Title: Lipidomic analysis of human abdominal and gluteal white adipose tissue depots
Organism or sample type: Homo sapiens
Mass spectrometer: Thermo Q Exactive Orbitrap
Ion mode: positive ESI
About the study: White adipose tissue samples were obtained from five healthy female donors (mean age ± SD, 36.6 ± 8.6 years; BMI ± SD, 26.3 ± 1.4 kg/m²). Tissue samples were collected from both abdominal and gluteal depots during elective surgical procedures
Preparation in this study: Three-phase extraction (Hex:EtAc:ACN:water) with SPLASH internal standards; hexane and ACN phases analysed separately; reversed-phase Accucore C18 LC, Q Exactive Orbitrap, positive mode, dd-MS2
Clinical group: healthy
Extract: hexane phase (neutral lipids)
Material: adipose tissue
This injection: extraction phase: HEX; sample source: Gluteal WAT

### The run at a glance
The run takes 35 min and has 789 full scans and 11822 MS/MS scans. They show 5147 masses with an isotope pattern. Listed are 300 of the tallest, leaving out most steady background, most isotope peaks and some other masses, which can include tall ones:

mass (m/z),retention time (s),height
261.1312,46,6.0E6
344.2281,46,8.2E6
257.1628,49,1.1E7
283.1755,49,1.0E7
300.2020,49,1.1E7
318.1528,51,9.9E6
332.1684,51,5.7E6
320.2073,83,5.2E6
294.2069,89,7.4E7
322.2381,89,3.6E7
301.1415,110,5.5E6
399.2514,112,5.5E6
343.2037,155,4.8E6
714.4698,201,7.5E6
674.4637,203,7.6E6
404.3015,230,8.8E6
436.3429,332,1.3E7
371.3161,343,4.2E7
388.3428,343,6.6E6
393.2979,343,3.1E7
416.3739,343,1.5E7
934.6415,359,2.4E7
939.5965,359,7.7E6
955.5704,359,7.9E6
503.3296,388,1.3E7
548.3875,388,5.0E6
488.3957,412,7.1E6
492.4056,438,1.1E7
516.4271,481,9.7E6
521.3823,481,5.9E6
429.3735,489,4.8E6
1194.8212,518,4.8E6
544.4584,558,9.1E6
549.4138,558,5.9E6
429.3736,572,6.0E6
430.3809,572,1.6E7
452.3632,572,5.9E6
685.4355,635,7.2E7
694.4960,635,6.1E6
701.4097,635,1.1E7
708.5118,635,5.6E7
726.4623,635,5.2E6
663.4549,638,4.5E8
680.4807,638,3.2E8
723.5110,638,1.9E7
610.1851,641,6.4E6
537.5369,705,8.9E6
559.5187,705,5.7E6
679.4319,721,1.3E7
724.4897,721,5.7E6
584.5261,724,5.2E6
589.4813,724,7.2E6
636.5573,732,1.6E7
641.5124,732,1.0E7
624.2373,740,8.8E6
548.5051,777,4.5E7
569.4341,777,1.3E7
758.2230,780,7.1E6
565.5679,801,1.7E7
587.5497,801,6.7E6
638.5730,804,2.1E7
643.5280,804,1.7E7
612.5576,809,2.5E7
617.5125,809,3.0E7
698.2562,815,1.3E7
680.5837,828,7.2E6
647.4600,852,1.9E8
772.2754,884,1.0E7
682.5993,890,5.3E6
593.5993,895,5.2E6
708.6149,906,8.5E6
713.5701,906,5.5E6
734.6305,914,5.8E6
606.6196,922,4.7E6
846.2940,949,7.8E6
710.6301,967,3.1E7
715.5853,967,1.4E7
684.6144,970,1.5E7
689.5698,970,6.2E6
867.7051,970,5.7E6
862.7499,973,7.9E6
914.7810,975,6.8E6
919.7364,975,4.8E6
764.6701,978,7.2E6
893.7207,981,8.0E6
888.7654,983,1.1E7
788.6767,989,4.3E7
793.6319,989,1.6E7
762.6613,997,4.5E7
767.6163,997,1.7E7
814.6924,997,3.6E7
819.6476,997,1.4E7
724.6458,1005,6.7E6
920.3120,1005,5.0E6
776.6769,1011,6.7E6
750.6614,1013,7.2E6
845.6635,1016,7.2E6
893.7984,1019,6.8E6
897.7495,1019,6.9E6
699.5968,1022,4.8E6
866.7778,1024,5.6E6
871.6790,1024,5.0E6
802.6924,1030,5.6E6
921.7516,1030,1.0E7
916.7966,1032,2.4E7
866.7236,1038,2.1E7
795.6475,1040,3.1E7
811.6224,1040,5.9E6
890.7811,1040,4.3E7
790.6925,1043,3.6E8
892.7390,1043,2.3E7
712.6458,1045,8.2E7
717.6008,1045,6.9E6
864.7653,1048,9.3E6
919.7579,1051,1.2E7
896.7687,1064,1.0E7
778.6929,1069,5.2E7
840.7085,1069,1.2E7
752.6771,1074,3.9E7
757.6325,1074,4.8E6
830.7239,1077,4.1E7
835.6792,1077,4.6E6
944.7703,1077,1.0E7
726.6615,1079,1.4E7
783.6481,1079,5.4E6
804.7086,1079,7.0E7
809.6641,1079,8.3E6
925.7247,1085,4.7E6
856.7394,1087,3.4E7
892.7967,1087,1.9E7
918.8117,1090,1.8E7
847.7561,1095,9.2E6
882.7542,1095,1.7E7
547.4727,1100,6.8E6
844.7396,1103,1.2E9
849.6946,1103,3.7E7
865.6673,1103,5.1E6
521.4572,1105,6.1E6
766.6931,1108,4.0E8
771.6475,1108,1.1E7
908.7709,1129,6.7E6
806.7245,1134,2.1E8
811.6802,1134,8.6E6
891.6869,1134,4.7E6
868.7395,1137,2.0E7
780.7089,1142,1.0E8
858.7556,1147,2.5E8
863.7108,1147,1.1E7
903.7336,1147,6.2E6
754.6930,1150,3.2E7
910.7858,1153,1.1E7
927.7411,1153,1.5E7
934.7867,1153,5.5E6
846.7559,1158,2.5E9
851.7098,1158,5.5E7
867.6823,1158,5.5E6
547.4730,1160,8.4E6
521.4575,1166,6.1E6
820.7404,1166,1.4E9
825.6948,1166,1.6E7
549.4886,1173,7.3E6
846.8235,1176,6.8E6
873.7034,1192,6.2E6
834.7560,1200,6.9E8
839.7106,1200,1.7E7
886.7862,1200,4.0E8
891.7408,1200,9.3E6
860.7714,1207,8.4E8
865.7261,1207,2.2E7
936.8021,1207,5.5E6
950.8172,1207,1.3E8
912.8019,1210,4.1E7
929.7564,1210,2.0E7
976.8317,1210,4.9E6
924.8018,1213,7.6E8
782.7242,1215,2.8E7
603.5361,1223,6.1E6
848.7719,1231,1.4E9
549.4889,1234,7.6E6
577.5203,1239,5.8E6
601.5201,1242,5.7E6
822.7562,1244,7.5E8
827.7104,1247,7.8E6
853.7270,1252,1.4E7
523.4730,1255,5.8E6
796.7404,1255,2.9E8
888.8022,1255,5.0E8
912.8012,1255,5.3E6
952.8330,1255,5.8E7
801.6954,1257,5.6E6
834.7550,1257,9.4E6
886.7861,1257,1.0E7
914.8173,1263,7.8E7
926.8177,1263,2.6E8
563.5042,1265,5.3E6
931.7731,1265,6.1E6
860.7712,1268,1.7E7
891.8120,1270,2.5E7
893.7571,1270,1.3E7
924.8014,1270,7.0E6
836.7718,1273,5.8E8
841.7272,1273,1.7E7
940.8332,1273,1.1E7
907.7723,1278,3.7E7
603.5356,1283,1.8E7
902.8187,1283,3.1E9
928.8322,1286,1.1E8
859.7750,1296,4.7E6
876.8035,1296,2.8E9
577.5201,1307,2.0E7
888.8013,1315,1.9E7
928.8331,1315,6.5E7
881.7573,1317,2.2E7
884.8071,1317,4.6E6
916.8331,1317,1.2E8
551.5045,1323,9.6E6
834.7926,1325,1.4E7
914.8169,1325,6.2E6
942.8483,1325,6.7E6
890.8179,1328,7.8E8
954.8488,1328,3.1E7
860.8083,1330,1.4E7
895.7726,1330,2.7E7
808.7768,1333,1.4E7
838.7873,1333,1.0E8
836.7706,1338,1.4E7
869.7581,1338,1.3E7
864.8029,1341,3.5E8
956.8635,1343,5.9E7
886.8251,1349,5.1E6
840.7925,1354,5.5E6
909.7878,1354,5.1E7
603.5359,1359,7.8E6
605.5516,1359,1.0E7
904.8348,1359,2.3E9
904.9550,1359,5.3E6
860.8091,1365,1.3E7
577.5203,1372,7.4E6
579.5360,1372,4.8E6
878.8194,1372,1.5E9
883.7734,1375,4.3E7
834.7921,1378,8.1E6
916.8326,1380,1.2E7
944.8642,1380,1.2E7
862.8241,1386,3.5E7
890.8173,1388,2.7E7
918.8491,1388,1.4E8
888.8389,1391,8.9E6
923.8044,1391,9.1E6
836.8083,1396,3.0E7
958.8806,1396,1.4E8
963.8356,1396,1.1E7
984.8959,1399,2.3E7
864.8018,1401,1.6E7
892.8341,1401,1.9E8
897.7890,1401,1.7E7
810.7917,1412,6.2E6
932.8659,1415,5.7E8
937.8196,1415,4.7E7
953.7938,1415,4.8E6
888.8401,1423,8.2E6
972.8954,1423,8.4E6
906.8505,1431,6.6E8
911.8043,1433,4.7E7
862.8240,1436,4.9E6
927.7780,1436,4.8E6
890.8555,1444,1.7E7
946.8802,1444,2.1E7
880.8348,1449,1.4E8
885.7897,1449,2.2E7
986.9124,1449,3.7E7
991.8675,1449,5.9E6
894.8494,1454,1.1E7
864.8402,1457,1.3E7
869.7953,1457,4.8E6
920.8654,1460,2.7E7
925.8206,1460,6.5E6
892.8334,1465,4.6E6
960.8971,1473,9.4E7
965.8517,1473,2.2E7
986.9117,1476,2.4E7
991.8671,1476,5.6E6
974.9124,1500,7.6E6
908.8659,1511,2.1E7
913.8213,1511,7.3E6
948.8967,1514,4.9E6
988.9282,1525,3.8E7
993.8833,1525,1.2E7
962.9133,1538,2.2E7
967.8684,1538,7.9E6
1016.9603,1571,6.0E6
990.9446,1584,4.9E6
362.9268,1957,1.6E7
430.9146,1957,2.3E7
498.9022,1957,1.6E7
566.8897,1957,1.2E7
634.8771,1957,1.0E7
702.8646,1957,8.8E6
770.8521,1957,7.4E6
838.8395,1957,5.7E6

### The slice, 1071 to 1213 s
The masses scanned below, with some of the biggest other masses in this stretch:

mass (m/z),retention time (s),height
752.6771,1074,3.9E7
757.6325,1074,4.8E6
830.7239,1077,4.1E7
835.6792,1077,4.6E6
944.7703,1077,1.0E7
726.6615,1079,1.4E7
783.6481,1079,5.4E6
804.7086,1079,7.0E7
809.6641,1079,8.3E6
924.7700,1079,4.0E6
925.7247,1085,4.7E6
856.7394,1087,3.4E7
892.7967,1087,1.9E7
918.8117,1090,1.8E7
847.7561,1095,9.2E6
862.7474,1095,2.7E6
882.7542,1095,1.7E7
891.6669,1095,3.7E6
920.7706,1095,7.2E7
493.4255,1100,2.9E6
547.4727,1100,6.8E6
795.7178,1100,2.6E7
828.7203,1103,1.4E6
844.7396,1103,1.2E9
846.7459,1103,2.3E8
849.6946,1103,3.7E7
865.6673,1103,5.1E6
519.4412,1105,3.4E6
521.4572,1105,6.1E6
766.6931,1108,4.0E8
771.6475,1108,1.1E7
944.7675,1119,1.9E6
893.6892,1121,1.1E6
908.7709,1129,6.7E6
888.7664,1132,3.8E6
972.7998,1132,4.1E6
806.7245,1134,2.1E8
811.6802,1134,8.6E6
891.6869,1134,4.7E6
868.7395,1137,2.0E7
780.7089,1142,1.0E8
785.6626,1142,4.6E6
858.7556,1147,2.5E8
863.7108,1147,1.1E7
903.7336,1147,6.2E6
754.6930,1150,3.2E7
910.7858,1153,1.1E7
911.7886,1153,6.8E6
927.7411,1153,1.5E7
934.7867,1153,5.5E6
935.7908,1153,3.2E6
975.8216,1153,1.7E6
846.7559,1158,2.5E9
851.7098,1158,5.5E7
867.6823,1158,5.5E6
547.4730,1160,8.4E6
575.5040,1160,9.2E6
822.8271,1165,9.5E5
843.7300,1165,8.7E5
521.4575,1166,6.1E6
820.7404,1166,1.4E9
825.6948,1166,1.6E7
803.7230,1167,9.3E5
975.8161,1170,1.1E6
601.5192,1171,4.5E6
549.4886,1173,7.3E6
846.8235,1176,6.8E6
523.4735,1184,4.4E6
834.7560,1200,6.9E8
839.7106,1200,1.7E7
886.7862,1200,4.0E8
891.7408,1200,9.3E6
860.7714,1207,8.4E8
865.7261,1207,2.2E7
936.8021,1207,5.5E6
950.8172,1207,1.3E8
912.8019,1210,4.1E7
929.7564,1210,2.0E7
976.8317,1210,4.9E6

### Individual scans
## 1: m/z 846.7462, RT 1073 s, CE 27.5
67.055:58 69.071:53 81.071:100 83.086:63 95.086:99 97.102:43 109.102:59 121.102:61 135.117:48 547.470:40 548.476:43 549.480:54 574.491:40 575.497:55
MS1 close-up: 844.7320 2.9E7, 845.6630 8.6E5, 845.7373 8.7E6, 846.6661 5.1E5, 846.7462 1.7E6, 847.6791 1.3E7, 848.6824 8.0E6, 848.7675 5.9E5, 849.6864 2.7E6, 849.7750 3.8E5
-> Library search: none. No formula scored well. Fragments with one fitting formula: 109.102 C8H13+, 97.102 C7H13+, 95.086 C7H11+, 83.086 C6H11+, 81.071 C6H9+, 69.071 C5H9+, 67.055 C5H7+.

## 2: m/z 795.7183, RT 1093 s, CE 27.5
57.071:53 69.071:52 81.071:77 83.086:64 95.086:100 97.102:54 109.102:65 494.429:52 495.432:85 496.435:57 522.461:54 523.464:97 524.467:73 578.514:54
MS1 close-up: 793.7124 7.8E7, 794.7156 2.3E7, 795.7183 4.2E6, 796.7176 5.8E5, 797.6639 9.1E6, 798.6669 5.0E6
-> Ion formula C48H95N2O6+; adduct and structure open. Another ion of the same compound would help confirm this.
Peak assignments: m/z 57.071 C4H9+ | m/z 69.071 C5H9+ | m/z 81.071 C6H9+ | m/z 83.086 C6H11+ | m/z 95.086 C7H11+ | m/z 97.102 C7H13+ | m/z 109.102 C8H13+

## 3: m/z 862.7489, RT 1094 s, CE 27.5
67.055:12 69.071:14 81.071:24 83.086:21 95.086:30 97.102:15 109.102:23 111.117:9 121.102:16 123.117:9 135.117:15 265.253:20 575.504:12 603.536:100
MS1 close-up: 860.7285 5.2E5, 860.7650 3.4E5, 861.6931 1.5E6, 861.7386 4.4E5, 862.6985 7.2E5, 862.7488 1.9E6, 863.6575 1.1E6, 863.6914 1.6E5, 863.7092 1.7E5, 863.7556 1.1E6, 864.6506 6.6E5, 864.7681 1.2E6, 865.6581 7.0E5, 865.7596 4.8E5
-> Ion formula C53H100NO7+; adduct and structure open. Another ion of the same compound would help confirm this.
Peak assignments: m/z 67.055 C5H7+ | m/z 69.071 C5H9+ | m/z 81.071 C6H9+ | m/z 83.086 C6H11+ | m/z 95.086 C7H11+ | m/z 97.102 C7H13+ | m/z 109.102 C8H13+ | m/z 111.117 C8H15+ | m/z 603.536 C39H71O4+

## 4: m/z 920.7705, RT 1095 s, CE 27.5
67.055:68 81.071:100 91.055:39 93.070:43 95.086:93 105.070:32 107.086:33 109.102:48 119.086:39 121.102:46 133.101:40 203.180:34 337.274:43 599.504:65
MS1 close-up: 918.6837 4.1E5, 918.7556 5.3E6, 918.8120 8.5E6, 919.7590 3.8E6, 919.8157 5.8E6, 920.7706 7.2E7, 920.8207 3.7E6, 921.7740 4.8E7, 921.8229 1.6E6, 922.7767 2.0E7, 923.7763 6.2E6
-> Level 3: TG 56:8 | C59H98O6 | [M+NH4]+.
Peak assignments: m/z 67.055 C5H7+ | m/z 81.071 C6H9+ | m/z 91.055 C7H7+ | m/z 93.070 C7H9+ | m/z 95.086 C7H11+ | m/z 105.070 C8H9+ | m/z 107.086 C8H11+ | m/z 109.102 C8H13+ | m/z 119.086 C9H11+ | m/z 133.101 C10H13+ | m/z 203.180 C15H23+ | m/z 599.504 C39H67O4+

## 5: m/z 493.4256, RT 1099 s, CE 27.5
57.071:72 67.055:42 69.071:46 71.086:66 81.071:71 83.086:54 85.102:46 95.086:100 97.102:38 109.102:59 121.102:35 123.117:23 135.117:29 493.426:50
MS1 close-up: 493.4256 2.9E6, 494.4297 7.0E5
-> Ion formula C31H57O4+; adduct and structure open. Likely class: Glycerolipids. Possibly formed in the source.
Peak assignments: m/z 57.071 C4H9+ | m/z 67.055 C5H7+ | m/z 69.071 C5H9+ | m/z 71.086 C5H11+ | m/z 81.071 C6H9+ | m/z 83.086 C6H11+ | m/z 85.102 C6H13+ | m/z 95.086 C7H11+ | m/z 97.102 C7H13+ | m/z 109.102 C8H13+ | m/z 493.426 C31H57O4+ precursor

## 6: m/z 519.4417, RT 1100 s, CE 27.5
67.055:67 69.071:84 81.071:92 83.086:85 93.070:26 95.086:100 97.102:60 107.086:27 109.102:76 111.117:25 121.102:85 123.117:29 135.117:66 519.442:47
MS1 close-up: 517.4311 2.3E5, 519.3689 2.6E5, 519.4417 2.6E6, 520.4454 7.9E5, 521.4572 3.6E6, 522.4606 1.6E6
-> Ion formula C33H59O4+; adduct and structure open. Likely class: Glycerolipids.
Peak assignments: m/z 67.055 C5H7+ | m/z 69.071 C5H9+ | m/z 81.071 C6H9+ | m/z 83.086 C6H11+ | m/z 93.070 C7H9+ | m/z 95.086 C7H11+ | m/z 97.102 C7H13+ | m/z 107.086 C8H11+ | m/z 109.102 C8H13+ | m/z 111.117 C8H15+ | m/z 519.442 C33H59O4+ precursor

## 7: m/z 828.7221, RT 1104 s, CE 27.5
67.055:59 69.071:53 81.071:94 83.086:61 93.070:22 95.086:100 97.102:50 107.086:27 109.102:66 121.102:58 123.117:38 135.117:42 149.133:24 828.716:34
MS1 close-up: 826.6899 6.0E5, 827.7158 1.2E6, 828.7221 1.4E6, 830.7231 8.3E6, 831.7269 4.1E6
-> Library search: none. No formula scored well. Fragments with one fitting formula: 109.102 C8H13+, 107.086 C8H11+, 97.102 C7H13+, 95.086 C7H11+, 93.070 C7H9+, 83.086 C6H11+, 81.071 C6H9+, 69.071 C5H9+, 67.055 C5H7+.

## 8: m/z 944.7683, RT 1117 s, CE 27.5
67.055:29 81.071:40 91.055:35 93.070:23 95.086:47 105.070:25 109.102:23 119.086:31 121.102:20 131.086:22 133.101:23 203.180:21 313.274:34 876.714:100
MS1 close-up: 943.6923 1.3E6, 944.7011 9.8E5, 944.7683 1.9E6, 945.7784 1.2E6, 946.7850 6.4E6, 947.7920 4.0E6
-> Ion formula C61H102NO6+; adduct and structure open. Likely class: Glycerolipids.
Peak assignments: m/z 67.055 C5H7+ | m/z 81.071 C6H9+ | m/z 91.055 C7H7+ | m/z 93.070 C7H9+ | m/z 95.086 C7H11+ | m/z 105.070 C8H9+ | m/z 109.102 C8H13+ | m/z 119.086 C9H11+ | m/z 131.086 C10H11+ | m/z 133.101 C10H13+ | m/z 203.180 C15H23+ | m/z 876.714 C56H94NO6+ (C5H8 lost)

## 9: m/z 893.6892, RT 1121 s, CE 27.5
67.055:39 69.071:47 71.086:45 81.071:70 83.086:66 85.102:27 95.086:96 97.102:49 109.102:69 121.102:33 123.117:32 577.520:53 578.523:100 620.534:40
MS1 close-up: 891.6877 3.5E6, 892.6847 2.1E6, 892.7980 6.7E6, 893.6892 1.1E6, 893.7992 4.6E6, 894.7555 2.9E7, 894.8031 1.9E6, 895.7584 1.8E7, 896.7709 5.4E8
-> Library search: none. No formula scored well. Fragments with one fitting formula: 109.102 C8H13+, 97.102 C7H13+, 95.086 C7H11+, 85.102 C6H13+, 83.086 C6H11+, 81.071 C6H9+, 71.086 C5H11+, 69.071 C5H9+, 67.055 C5H7+. The spectrum may be mixed.

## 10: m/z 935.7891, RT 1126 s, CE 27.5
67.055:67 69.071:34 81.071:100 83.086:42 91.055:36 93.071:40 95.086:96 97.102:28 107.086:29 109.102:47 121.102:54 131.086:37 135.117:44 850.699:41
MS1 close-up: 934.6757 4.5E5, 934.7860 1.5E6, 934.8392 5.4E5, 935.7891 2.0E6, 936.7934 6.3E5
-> Tentative composition C60H104NO6+. The selected precursor is its M+1 isotope peak.

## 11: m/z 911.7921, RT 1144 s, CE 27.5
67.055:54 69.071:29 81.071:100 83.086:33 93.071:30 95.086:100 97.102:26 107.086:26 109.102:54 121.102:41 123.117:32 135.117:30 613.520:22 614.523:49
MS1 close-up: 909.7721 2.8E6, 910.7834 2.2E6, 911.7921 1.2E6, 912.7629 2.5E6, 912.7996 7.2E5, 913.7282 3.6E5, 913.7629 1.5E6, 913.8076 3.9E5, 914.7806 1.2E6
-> Tentative composition C58H104NO6+.

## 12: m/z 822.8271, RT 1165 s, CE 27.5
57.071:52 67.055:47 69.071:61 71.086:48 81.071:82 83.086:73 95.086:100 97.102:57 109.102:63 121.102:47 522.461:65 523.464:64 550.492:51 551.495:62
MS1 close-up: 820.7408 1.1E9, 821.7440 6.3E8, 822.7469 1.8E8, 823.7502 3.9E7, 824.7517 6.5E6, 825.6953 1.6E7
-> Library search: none. No formula scored well. Fragments with one fitting formula: 109.102 C8H13+, 97.102 C7H13+, 95.086 C7H11+, 83.086 C6H11+, 81.071 C6H9+, 71.086 C5H11+, 69.071 C5H9+, 67.055 C5H7+. The spectrum may be mixed.

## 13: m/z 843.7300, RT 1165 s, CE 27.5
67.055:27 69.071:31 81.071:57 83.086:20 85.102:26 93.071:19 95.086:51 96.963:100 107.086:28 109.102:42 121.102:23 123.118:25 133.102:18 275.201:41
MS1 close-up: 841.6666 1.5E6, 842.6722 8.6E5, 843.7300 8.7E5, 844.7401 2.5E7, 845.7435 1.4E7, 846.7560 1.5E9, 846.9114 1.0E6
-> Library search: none. No formula scored well. Fragments with one fitting formula: 133.102 C10H13+, 109.102 C8H13+, 107.086 C8H11+, 95.086 C7H11+, 93.071 C7H9+, 85.102 C6H13+, 83.086 C6H11+, 81.071 C6H9+, 69.071 C5H9+, 67.055 C5H7+.

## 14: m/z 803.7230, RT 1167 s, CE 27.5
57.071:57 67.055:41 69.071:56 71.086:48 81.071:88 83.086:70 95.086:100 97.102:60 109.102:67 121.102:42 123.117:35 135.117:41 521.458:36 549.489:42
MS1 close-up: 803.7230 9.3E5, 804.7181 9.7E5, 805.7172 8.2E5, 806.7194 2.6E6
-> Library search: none. No formula scored well. Fragments with one fitting formula: 109.102 C8H13+, 97.102 C7H13+, 95.086 C7H11+, 83.086 C6H11+, 81.071 C6H9+, 71.086 C5H11+, 69.071 C5H9+, 67.055 C5H7+.

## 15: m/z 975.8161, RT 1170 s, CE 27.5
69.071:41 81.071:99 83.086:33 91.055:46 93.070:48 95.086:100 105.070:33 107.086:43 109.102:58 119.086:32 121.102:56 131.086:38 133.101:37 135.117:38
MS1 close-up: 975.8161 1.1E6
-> Best formula C62H103NO6 as [M+NH4]+; not identified further.
Peak assignments: m/z 69.071 C5H9+ | m/z 81.071 C6H9+ | m/z 83.086 C6H11+ | m/z 91.055 C7H7+ | m/z 93.070 C7H9+ | m/z 95.086 C7H11+ | m/z 105.070 C8H9+ | m/z 107.086 C8H11+ | m/z 109.102 C8H13+ | m/z 119.086 C9H11+ | m/z 131.086 C10H11+ | m/z 133.101 C10H13+

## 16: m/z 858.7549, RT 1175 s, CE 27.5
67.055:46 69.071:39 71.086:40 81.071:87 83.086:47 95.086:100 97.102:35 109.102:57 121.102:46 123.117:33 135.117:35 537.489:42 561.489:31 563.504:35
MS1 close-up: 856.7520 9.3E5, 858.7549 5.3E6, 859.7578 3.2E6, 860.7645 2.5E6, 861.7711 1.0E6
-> Lipid: TG 51:4 (C54H96O6, [M+NH4]+).
Peak assignments: m/z 67.055 C5H7+ | m/z 69.071 C5H9+ | m/z 71.086 C5H11+ | m/z 81.071 C6H9+ | m/z 83.086 C6H11+ | m/z 95.086 C7H11+ | m/z 97.102 C7H13+ | m/z 109.102 C8H13+ | m/z 537.489 C34H65O4+ | m/z 561.489 C36H65O4+ | m/z 563.504 C36H67O4+

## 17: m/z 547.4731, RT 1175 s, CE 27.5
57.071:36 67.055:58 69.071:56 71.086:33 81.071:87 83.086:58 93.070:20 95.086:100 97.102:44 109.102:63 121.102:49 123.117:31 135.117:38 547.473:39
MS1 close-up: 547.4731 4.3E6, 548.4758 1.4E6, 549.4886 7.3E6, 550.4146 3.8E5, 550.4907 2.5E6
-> Ion formula C35H63O4+; adduct and structure open. Likely class: Glycerolipids.
Peak assignments: m/z 57.071 C4H9+ | m/z 67.055 C5H7+ | m/z 69.071 C5H9+ | m/z 71.086 C5H11+ | m/z 81.071 C6H9+ | m/z 83.086 C6H11+ | m/z 93.070 C7H9+ | m/z 95.086 C7H11+ | m/z 97.102 C7H13+ | m/z 109.102 C8H13+ | m/z 547.473 C35H63O4+ precursor

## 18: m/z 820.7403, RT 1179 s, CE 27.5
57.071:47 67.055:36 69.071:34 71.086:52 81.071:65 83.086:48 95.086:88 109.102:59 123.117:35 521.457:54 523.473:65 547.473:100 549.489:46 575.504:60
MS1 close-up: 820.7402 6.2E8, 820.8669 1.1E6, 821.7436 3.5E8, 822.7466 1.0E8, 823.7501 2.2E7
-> Level 3: TG 48:2 | C51H94O6 | [M+NH4]+. Only the total of carbons and double bonds is known.
Peak assignments: m/z 57.071 C4H9+ | m/z 67.055 C5H7+ | m/z 69.071 C5H9+ | m/z 71.086 C5H11+ | m/z 81.071 C6H9+ | m/z 83.086 C6H11+ | m/z 95.086 C7H11+ | m/z 109.102 C8H13+ | m/z 521.457 C33H61O4+ | m/z 523.473 C33H63O4+ | m/z 547.473 C35H63O4+ | m/z 549.489 C35H65O4+ | m/z 575.504 C37H67O4+

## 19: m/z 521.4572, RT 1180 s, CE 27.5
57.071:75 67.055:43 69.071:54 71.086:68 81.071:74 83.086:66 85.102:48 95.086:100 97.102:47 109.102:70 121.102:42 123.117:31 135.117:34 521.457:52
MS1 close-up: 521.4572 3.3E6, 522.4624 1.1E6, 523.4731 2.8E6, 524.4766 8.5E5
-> Appears at about the same time as scan 18, which has this ion among its fragments, so it may be a piece broken off in the ion source. Going by this scan only: C33H61O4+; most likely C33H62O5 as [M+H-H2O]+. No structure assigned. Likely class: Glycerolipids.
Peak assignments: m/z 57.071 C4H9+ | m/z 67.055 C5H7+ | m/z 69.071 C5H9+ | m/z 71.086 C5H11+ | m/z 81.071 C6H9+ | m/z 83.086 C6H11+ | m/z 85.102 C6H13+ | m/z 95.086 C7H11+ | m/z 97.102 C7H13+ | m/z 109.102 C8H13+ | m/z 521.457 C33H61O4+ precursor

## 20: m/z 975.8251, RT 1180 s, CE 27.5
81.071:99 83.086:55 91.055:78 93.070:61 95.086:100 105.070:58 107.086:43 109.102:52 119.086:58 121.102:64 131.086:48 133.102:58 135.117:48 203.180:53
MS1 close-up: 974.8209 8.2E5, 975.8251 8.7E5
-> Tentative composition C63H108NO6+.

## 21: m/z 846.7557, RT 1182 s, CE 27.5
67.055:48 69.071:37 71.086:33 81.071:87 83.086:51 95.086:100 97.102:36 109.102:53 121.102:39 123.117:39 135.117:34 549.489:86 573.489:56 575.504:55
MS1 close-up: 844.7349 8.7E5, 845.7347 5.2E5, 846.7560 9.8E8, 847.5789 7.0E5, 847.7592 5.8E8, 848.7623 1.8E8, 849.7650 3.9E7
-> Lipid: TG 50:3 (C53H96O6, [M+NH4]+). Only the total of carbons and double bonds is known.
Peak assignments: m/z 67.055 C5H7+ | m/z 69.071 C5H9+ | m/z 71.086 C5H11+ | m/z 81.071 C6H9+ | m/z 83.086 C6H11+ | m/z 95.086 C7H11+ | m/z 97.102 C7H13+ | m/z 109.102 C8H13+ | m/z 549.489 C35H65O4+ | m/z 573.489 C37H65O4+ | m/z 575.504 C37H67O4+

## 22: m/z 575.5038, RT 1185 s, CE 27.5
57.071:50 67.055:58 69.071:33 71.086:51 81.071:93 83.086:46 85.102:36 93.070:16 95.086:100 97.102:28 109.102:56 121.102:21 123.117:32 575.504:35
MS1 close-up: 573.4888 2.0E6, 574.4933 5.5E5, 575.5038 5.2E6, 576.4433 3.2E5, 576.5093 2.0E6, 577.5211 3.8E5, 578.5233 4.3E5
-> Comes out with scan 18, whose fragments include this mass, so it may be a piece formed before the scan. Going by this scan only: Ion formula C37H67O4+; adduct and structure open. Likely class: Glycerolipids.
Peak assignments: m/z 57.071 C4H9+ | m/z 67.055 C5H7+ | m/z 69.071 C5H9+ | m/z 71.086 C5H11+ | m/z 81.071 C6H9+ | m/z 83.086 C6H11+ | m/z 85.102 C6H13+ | m/z 93.070 C7H9+ | m/z 95.086 C7H11+ | m/z 97.102 C7H13+ | m/z 109.102 C8H13+ | m/z 575.504 C37H67O4+ precursor

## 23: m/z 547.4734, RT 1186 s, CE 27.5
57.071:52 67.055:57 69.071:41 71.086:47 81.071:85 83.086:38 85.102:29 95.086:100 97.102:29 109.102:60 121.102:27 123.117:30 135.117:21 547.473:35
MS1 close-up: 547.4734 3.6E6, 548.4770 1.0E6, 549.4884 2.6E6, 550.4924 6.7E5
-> Appears at about the same time as scan 18, whose fragments include this mass, so it may be a piece formed before the scan. From this scan alone: Ion formula C35H63O4+; adduct and structure open. Likely class: Glycerolipids.
Peak assignments: m/z 57.071 C4H9+ | m/z 67.055 C5H7+ | m/z 69.071 C5H9+ | m/z 71.086 C5H11+ | m/z 81.071 C6H9+ | m/z 83.086 C6H11+ | m/z 85.102 C6H13+ | m/z 95.086 C7H11+ | m/z 97.102 C7H13+ | m/z 109.102 C8H13+ | m/z 547.473 C35H63O4+ precursor

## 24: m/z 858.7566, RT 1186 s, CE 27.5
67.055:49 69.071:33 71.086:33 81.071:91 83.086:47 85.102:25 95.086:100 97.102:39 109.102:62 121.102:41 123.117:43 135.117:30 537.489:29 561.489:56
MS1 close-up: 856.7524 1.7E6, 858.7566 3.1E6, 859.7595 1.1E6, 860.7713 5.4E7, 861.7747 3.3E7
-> [M+NH4]+ of TG 51:4, C54H96O6 (rule-based lipid annotation).
Peak assignments: m/z 67.055 C5H7+ | m/z 69.071 C5H9+ | m/z 71.086 C5H11+ | m/z 81.071 C6H9+ | m/z 83.086 C6H11+ | m/z 85.102 C6H13+ | m/z 95.086 C7H11+ | m/z 97.102 C7H13+ | m/z 109.102 C8H13+ | m/z 537.489 C34H65O4+ | m/z 561.489 C36H65O4+

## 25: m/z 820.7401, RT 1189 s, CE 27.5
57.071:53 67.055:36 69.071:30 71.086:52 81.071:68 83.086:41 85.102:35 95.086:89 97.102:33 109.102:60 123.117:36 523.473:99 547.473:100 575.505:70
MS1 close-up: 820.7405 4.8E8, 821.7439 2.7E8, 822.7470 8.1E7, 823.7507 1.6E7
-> [M+NH4]+ of TG 48:2, C51H94O6 (rule-based lipid annotation).
Peak assignments: m/z 57.071 C4H9+ | m/z 67.055 C5H7+ | m/z 69.071 C5H9+ | m/z 71.086 C5H11+ | m/z 81.071 C6H9+ | m/z 83.086 C6H11+ | m/z 85.102 C6H13+ | m/z 95.086 C7H11+ | m/z 97.102 C7H13+ | m/z 109.102 C8H13+ | m/z 523.473 C33H63O4+ | m/z 547.473 C35H63O4+ | m/z 575.505 C37H67O4+

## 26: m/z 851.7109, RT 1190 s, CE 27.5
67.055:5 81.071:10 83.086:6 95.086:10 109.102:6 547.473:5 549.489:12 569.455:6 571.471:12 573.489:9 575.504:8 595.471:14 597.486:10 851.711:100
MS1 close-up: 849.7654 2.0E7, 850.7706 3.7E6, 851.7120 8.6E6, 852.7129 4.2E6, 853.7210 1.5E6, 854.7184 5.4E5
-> Elutes with scan 21, and together they fit one molecule, C53H96O6, as [M+NH4]+ there and [M+Na]+ here. The ion is then C53H96NaO6+.
Peak assignments: m/z 67.055 C5H7+ | m/z 81.071 C6H9+ | m/z 83.086 C6H11+ | m/z 95.086 C7H11+ | m/z 109.102 C8H13+ | m/z 569.455 C35H62NaO4+ | m/z 571.471 C35H64NaO4+ | m/z 595.471 C37H64NaO4+ | m/z 597.486 C37H66NaO4+ | m/z 851.711 C53H96NaO6+ precursor

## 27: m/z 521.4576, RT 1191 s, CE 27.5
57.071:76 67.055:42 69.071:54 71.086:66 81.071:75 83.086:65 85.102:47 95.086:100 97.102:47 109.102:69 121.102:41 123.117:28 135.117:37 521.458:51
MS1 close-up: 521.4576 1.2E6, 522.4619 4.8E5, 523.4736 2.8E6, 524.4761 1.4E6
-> Comes out with scan 18, whose fragments include this mass, so it may be a piece broken off in the ion source. Without that clue: C33H61O4+; most likely C33H62O5 as [M+H-H2O]+. No structure assigned. Likely class: Glycerolipids.
Peak assignments: m/z 57.071 C4H9+ | m/z 67.055 C5H7+ | m/z 69.071 C5H9+ | m/z 71.086 C5H11+ | m/z 81.071 C6H9+ | m/z 83.086 C6H11+ | m/z 85.102 C6H13+ | m/z 95.086 C7H11+ | m/z 97.102 C7H13+ | m/z 109.102 C8H13+ | m/z 521.458 C33H61O4+ precursor

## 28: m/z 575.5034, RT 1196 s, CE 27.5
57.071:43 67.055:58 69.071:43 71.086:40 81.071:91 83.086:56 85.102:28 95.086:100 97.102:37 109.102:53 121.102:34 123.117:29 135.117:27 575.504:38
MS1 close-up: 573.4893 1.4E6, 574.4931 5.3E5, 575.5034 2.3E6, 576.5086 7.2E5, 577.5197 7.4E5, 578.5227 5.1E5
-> This mass peaks at the same time as that of scan 18, whose fragments include this mass, so it may be a piece broken off in the ion source. Going by this scan only: Ion formula C37H67O4+; adduct and structure open. Likely class: Glycerolipids.
Peak assignments: m/z 57.071 C4H9+ | m/z 67.055 C5H7+ | m/z 69.071 C5H9+ | m/z 71.086 C5H11+ | m/z 81.071 C6H9+ | m/z 83.086 C6H11+ | m/z 85.102 C6H13+ | m/z 95.086 C7H11+ | m/z 97.102 C7H13+ | m/z 109.102 C8H13+ | m/z 575.504 C37H67O4+ precursor

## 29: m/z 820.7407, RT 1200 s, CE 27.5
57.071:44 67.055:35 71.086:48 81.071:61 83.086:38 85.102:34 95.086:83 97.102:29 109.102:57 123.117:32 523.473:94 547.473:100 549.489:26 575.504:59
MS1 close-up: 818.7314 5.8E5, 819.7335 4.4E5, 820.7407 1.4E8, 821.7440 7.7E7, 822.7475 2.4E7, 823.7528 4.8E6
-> Level 3: TG 48:2 | C51H94O6 | [M+NH4]+.
Peak assignments: m/z 57.071 C4H9+ | m/z 67.055 C5H7+ | m/z 71.086 C5H11+ | m/z 81.071 C6H9+ | m/z 83.086 C6H11+ | m/z 85.102 C6H13+ | m/z 95.086 C7H11+ | m/z 97.102 C7H13+ | m/z 109.102 C8H13+ | m/z 523.473 C33H63O4+ | m/z 547.473 C35H63O4+ | m/z 549.489 C35H65O4+ | m/z 575.504 C37H67O4+

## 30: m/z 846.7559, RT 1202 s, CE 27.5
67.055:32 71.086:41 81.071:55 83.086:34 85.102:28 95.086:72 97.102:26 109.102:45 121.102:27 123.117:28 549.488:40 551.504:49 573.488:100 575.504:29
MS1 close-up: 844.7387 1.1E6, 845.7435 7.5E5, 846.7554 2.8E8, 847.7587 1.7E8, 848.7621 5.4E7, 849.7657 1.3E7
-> [M+NH4]+ of TG 50:3, C53H96O6 (rule-based lipid annotation).
Peak assignments: m/z 67.055 C5H7+ | m/z 71.086 C5H11+ | m/z 81.071 C6H9+ | m/z 83.086 C6H11+ | m/z 85.102 C6H13+ | m/z 95.086 C7H11+ | m/z 97.102 C7H13+ | m/z 109.102 C8H13+ | m/z 549.488 C35H65O4+ | m/z 551.504 C35H67O4+ | m/z 573.488 C37H65O4+ | m/z 575.504 C37H67O4+

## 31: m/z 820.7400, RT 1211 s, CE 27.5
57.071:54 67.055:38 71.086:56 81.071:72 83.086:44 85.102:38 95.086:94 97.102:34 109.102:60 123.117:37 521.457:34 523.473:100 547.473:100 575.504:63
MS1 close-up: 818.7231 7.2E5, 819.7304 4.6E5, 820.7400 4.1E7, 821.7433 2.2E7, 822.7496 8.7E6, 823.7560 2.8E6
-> triacylglycerol; TG 48:2; C51H94O6; [M+NH4]+.
Peak assignments: m/z 57.071 C4H9+ | m/z 67.055 C5H7+ | m/z 71.086 C5H11+ | m/z 81.071 C6H9+ | m/z 83.086 C6H11+ | m/z 85.102 C6H13+ | m/z 95.086 C7H11+ | m/z 97.102 C7H13+ | m/z 109.102 C8H13+ | m/z 521.457 C33H61O4+ | m/z 523.473 C33H63O4+ | m/z 547.473 C35H63O4+ | m/z 575.504 C37H67O4+

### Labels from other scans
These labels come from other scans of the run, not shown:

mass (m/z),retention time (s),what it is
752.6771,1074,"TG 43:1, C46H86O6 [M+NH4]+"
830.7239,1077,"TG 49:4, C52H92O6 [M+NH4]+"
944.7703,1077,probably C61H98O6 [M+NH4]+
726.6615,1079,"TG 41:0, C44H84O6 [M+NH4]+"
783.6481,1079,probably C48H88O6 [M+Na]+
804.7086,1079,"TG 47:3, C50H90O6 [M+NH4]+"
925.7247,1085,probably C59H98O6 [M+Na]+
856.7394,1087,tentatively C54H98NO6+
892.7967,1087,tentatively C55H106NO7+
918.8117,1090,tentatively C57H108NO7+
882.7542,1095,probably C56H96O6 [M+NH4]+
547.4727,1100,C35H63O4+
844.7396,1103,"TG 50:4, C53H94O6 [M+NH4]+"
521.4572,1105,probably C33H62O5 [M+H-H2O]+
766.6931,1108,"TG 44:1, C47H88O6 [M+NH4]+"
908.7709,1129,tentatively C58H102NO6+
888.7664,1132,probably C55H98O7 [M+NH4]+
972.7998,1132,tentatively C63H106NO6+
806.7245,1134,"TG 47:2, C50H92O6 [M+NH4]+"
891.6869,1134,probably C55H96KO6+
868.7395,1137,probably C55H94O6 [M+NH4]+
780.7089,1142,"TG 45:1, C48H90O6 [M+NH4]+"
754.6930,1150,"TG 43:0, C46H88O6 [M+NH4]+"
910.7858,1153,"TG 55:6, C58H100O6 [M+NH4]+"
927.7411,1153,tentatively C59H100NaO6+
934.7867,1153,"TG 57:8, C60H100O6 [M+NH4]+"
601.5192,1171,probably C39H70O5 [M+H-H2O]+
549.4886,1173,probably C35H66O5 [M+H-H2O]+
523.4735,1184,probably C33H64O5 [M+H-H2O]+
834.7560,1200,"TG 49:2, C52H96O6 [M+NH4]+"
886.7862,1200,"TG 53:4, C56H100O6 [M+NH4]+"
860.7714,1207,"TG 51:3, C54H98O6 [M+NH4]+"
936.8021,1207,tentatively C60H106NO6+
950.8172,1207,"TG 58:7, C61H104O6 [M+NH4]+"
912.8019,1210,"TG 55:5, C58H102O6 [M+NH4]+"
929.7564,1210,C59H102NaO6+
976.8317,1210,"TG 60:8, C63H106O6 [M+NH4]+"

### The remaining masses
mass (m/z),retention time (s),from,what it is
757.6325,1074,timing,probably [M+Na]+ of the molecule that gives 752.6771 (TG 43:1)
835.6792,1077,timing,probably [M+Na]+ of the molecule that gives 830.7239 (TG 49:4)
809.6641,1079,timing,probably [M+Na]+ of the molecule that gives 804.7086 (TG 47:3)
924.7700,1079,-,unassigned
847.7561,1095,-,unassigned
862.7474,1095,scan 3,probably C53H100NO7+
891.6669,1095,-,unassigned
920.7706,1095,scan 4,"TG 56:8, C59H98O6 [M+NH4]+"
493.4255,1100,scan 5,C31H57O4+
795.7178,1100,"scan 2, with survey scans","probably an isotope peak of 792.7089, and not the ion that its scan alone suggests"
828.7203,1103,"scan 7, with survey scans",probably an isotope peak of 827.7100
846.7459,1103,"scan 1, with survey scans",probably an isotope peak of 844.7396
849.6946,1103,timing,probably [M+Na]+ of the molecule that gives 844.7396 (TG 50:4)
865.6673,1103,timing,probably [M+K]+ of the molecule that gives 844.7396 (TG 50:4)
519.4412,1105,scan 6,C33H59O4+
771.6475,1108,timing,probably [M+Na]+ of the molecule that gives 766.6931 (TG 44:1)
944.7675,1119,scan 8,C61H102NO6+
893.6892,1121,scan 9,unassigned
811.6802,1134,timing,probably [M+Na]+ of the molecule that gives 806.7245 (TG 47:2)
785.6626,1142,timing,probably [M+Na]+ of the molecule that gives 780.7089 (TG 45:1)
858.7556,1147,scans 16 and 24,"TG 51:4, C54H96O6 [M+NH4]+"
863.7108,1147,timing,probably [M+Na]+ of the molecule that gives 858.7556 (TG 51:4)
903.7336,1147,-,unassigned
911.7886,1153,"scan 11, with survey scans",probably an isotope peak of 910.7858
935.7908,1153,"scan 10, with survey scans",probably an isotope peak of 934.7867
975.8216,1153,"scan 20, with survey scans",probably an isotope peak of 974.8179
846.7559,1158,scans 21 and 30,"TG 50:3, C53H96O6 [M+NH4]+"
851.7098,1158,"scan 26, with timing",probably [M+Na]+ of the molecule that gives 846.7559 (TG 50:3)
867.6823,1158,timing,probably [M+K]+ of the molecule that gives 846.7559 (TG 50:3)
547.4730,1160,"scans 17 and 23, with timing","C35H63O4+, probably an in-source fragment of the molecule that gives 820.7404 (TG 48:2)"
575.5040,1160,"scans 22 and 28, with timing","C37H67O4+, probably an in-source fragment of the molecule that gives 846.7559 (TG 50:3)"
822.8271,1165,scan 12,unassigned
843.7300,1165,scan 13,unassigned
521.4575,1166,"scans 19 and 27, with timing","C33H61O4+, probably an in-source fragment of the molecule that gives 820.7404 (TG 48:2)"
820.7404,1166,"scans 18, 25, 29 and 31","TG 48:2, C51H94O6 [M+NH4]+"
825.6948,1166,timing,probably [M+Na]+ of the molecule that gives 820.7404 (TG 48:2)
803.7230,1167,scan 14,unassigned
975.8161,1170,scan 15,probably C62H103NO6 [M+NH4]+
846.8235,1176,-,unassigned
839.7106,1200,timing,probably [M+Na]+ of the molecule that gives 834.7560 (TG 49:2)
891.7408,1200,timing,probably [M+Na]+ of the molecule that gives 886.7862 (TG 53:4)
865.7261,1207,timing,probably [M+Na]+ of the molecule that gives 860.7714 (TG 51:3)

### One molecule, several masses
- At 1074 s, 2 masses probably come from one molecule, TG 43:1 (C46H86O6): 752.6771 [M+NH4]+ and 757.6325 [M+Na]+.
- At 1077 s, 2 masses probably come from one molecule, TG 49:4 (C52H92O6): 830.7239 [M+NH4]+ and 835.6792 [M+Na]+.
- At 1079 s, 2 masses probably come from one molecule, TG 47:3 (C50H90O6): 804.7086 [M+NH4]+ and 809.6641 [M+Na]+.
- At 1103 s, 3 masses probably come from one molecule, TG 50:4 (C53H94O6): 844.7396 [M+NH4]+, 849.6946 [M+Na]+ and 865.6673 [M+K]+.
- At 1108 s, 2 masses probably come from one molecule, TG 44:1 (C47H88O6): 766.6931 [M+NH4]+ and 771.6475 [M+Na]+.
- At 1134 s, 2 masses probably come from one molecule, TG 47:2 (C50H92O6): 806.7245 [M+NH4]+ and 811.6802 [M+Na]+.
- At 1142 s, 2 masses probably come from one molecule, TG 45:1 (C48H90O6): 780.7089 [M+NH4]+ and 785.6626 [M+Na]+.
- At 1147 s, 2 masses probably come from one molecule, TG 51:4 (C54H96O6): 858.7556 [M+NH4]+ and 863.7108 [M+Na]+.
- At 1158 s, 4 masses probably come from one molecule, TG 50:3 (C53H96O6): 846.7559 [M+NH4]+, 851.7098 [M+Na]+, 867.6823 [M+K]+ and 575.5040 fragment.
- At 1166 s, 4 masses probably come from one molecule, TG 48:2 (C51H94O6): 820.7404 [M+NH4]+, 825.6948 [M+Na]+, 521.4575 fragment and 547.4730 fragment.
- At 1200 s, 2 masses probably come from one molecule, TG 49:2 (C52H96O6): 834.7560 [M+NH4]+ and 839.7106 [M+Na]+.
- At 1200 s, 2 masses probably come from one molecule, TG 53:4 (C56H100O6): 886.7862 [M+NH4]+ and 891.7408 [M+Na]+.
- At 1207 s, 2 masses probably come from one molecule, TG 51:3 (C54H98O6): 860.7714 [M+NH4]+ and 865.7261 [M+Na]+.